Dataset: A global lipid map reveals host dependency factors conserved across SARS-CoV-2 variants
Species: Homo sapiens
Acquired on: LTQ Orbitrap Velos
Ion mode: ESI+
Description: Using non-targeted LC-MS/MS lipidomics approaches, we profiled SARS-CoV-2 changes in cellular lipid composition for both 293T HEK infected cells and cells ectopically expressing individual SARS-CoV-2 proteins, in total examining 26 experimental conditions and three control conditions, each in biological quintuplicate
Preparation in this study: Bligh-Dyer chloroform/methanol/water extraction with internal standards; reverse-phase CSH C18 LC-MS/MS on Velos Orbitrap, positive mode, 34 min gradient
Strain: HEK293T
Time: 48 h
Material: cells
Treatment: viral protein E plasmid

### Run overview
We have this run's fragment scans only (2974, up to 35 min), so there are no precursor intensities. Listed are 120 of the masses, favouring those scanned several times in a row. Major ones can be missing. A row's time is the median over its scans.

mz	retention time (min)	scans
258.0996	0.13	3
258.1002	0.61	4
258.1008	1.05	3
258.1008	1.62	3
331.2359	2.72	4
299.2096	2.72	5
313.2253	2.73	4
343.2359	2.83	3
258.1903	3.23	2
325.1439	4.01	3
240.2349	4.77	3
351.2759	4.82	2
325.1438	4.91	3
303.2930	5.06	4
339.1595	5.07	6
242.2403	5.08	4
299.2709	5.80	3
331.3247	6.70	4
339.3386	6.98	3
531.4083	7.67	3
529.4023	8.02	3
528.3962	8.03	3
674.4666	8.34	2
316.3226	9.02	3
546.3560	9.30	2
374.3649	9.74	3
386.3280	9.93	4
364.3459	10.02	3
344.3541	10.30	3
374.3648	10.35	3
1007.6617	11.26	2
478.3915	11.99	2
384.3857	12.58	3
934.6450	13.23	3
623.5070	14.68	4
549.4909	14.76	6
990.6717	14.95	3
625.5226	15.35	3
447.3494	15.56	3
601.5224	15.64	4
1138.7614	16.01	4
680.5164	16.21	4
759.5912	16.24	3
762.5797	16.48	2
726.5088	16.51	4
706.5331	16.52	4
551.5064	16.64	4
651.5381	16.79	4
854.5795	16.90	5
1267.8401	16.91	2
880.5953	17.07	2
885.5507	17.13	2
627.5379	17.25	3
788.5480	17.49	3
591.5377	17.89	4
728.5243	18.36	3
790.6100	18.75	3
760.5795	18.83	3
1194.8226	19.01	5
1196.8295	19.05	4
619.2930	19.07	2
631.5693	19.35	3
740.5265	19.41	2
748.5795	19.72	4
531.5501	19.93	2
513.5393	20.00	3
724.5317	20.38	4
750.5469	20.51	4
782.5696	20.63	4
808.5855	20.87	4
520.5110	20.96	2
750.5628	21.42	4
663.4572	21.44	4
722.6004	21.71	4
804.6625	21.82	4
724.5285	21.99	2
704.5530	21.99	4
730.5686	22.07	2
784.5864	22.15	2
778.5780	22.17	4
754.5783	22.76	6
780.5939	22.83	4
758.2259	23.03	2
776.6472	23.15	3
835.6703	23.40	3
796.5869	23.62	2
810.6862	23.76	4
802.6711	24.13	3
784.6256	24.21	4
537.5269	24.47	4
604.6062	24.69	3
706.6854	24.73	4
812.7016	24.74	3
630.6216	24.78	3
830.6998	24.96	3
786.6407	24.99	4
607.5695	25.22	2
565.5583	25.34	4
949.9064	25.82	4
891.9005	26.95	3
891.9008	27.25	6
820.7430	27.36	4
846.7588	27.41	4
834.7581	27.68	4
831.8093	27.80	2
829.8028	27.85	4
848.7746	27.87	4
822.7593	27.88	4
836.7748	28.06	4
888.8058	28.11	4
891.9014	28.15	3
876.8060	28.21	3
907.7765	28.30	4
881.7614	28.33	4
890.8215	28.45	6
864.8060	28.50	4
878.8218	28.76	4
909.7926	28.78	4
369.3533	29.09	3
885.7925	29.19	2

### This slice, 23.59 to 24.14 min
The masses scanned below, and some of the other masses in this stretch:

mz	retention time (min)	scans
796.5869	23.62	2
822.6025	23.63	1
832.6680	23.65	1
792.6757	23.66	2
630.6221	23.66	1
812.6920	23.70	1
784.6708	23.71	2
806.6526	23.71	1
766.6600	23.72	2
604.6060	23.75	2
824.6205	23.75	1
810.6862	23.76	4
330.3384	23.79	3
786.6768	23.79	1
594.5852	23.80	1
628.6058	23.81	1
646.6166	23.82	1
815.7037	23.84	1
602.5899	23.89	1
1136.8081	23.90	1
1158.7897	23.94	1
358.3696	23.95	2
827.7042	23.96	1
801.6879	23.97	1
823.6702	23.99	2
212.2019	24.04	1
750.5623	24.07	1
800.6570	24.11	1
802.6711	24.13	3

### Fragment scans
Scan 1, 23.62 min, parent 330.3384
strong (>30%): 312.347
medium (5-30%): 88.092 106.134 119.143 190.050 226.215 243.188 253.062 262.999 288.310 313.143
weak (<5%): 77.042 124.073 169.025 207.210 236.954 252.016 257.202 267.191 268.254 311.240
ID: Tentative composition C20H44NO2+. Some main peaks are unassigned, so the spectrum may be mixed.

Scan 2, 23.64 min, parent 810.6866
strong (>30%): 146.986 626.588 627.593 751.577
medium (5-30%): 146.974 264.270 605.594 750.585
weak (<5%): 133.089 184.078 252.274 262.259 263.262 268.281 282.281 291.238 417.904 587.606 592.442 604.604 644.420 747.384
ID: Tentative composition C48H92NO8+.

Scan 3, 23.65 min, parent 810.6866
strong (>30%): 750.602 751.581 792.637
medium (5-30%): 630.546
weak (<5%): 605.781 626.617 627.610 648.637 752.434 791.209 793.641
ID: Tentative composition C48H92NO8+. This scan alone may not settle the call. Some main peaks are unassigned, so the spectrum may be mixed.

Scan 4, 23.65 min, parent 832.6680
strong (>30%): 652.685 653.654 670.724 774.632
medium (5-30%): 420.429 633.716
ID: Tentative composition C48H91NNaO8+. This ion alone may not settle the call.

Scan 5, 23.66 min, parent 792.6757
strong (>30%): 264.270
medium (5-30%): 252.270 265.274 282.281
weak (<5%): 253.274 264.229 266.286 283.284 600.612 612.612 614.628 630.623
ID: Probably HexCer 42:2;O2, C48H91NO8, as [M+H-H2O]+. Confidence 0.82.
Assigned peaks:
252.270 = C17H34N+
264.270 = C18H34N+
282.281 = C18H36NO+

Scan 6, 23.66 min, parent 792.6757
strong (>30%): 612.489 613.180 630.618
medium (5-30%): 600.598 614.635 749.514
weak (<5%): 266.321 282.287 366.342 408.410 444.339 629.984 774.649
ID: Tentative composition C48H90NO7+.

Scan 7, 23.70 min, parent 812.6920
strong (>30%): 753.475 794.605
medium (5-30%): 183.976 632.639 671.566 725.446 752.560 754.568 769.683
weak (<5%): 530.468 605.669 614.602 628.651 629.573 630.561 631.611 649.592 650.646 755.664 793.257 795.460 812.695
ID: Tentative composition C48H92NO8+. The selected precursor is its M+2 isotope peak.

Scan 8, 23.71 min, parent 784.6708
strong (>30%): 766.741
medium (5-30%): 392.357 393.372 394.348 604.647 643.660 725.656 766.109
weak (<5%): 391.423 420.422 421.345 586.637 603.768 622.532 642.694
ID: Tentative composition C46H90NO8+. This scan alone may not settle the call. Some main peaks are unassigned, so the spectrum may be mixed.

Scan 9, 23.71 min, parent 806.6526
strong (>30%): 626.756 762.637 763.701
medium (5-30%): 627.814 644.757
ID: Composition C46H89NNaO8+; not identified further. This ion alone may not settle the call.

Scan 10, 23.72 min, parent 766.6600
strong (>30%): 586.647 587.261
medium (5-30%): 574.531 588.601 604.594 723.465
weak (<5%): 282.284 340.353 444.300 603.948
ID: Tentative composition C46H88NO7+.

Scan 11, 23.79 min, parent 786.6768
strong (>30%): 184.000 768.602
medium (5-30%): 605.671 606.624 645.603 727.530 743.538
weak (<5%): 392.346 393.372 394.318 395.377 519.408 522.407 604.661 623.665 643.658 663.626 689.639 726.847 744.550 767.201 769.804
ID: Tentative composition C46H90NO8+. The selected precursor is its M+2 isotope peak.

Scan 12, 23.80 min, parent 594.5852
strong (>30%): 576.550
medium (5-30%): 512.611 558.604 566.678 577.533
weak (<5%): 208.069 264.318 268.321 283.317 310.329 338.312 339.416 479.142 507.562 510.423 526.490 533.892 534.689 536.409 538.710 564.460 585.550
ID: Tentative composition C38H76NO3+. Confidence 0.59.

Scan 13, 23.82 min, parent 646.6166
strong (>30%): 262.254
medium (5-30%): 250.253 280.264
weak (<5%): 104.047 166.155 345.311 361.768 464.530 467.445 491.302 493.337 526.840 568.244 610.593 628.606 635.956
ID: C42H80NO3+; most likely C42H79NO3 as [M+H]+. No structure assigned. This scan alone may not settle the call. Confidence 0.88.
Assigned peaks:
262.254 = C18H32N+
628.606 = C42H78NO2+ (loss of H2O)

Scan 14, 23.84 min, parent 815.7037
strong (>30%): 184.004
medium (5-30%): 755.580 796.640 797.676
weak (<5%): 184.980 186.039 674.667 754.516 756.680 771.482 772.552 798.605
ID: Composition C47H96N2O6P+; not identified further. This scan alone may not settle the call.

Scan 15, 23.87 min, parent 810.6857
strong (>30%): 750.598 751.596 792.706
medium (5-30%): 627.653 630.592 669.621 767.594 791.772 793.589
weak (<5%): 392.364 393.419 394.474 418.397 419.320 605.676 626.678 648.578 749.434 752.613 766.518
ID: Tentative composition C48H92NO8+. This scan alone may not settle the call.

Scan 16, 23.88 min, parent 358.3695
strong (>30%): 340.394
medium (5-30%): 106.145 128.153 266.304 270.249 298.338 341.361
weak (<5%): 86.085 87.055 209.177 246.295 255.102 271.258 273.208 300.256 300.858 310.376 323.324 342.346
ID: Tentative composition C22H48NO2+.

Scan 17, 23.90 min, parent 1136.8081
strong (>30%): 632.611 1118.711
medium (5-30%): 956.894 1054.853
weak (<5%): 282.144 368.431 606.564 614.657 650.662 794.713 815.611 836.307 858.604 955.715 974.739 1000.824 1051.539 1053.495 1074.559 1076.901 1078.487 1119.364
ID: Tentative composition C60H114NO18+. This scan alone may not settle the call. Some main peaks are unassigned, so the spectrum may be mixed.

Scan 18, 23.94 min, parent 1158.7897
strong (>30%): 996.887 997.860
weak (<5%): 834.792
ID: Tentative composition C60H113NNaO18+. This ion alone may not settle the call.

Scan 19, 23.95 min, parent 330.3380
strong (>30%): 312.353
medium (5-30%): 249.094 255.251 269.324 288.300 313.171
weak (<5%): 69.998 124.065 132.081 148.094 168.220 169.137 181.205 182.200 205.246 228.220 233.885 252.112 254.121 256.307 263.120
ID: Tentative composition C20H44NO2+. Some main peaks are unassigned, so the spectrum may be mixed.

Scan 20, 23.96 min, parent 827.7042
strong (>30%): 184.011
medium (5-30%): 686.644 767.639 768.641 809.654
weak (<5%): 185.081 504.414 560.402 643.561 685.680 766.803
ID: Tentative composition C48H96N2O6P+. This scan alone may not settle the call.

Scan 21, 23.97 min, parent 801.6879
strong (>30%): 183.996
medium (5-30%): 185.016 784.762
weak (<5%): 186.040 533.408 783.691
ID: Tentative composition C46H94N2O6P+.

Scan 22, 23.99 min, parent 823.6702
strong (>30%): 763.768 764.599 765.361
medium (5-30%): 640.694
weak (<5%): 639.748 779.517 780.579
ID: Probably SM 41:1;O2, C46H93N2O6P, as [M+Na]+. Some main peaks are unassigned, so the spectrum may be mixed.

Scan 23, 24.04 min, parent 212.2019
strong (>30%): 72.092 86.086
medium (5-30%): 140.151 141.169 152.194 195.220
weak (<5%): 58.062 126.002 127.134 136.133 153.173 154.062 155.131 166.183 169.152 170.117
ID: Tentative composition C13H26NO+. Some main peaks are unassigned, so the spectrum may be mixed.

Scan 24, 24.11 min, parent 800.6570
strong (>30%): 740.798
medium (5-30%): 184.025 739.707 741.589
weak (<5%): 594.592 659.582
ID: Tentative composition C46H91NO7P+. This scan alone may not settle the call. Some main peaks are unassigned, so the spectrum may be mixed.

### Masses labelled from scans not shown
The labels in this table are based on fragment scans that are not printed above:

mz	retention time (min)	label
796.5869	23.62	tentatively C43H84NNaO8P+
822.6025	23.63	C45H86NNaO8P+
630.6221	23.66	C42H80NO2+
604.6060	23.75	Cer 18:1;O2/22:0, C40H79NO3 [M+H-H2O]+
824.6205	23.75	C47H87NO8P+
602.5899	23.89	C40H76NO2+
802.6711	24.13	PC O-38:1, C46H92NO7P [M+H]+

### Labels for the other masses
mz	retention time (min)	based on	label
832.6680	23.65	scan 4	tentatively C48H91NNaO8+
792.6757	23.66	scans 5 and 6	likely HexCer 42:2;O2, C48H91NO8 [M+H-H2O]+
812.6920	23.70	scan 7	perhaps an isotope peak of C48H92NO8+
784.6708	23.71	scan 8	tentatively C46H90NO8+ (the spectrum may be mixed)
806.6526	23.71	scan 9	probably C46H89NNaO8+
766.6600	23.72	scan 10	tentatively C46H88NO7+
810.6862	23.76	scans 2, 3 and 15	tentatively C48H92NO8+
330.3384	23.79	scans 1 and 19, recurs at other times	tentatively C20H44NO2+ (the spectrum may be mixed) (perhaps background, or a peak's tail)
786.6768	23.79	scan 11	perhaps an isotope peak of C46H90NO8+
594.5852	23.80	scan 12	tentatively C38H76NO3+
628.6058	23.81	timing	probably [M+H-H2O]+ of the molecule that gives 646.6166 (C42H79NO3)
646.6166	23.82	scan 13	probably C42H79NO3 [M+H]+
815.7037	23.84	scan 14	probably C47H96N2O6P+
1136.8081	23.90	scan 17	tentatively C60H114NO18+ (the spectrum may be mixed)
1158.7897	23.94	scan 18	tentatively C60H113NNaO18+
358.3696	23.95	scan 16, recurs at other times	tentatively C22H48NO2+ (perhaps background, or a peak's tail)
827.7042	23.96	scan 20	tentatively C48H96N2O6P+
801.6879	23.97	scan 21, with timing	probably [M+H]+ of the molecule that gives 823.6702 (likely SM 41:1;O2)
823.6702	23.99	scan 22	likely SM 41:1;O2, C46H93N2O6P [M+Na]+ (the spectrum may be mixed)
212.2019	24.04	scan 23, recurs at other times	tentatively C13H26NO+ (the spectrum may be mixed) (perhaps background, or a peak's tail)
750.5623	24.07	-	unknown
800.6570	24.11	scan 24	tentatively C46H91NO7P+ (the spectrum may be mixed)

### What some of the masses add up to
- At 23.82 min, 2 masses probably come from one molecule, C42H79NO3: 646.6166 [M+H]+ and 628.6058 [M+H-H2O]+.
- At 23.99 min, 2 masses probably come from one molecule, likely SM 41:1;O2 (C46H93N2O6P): 823.6702 [M+Na]+ and 801.6879 [M+H]+.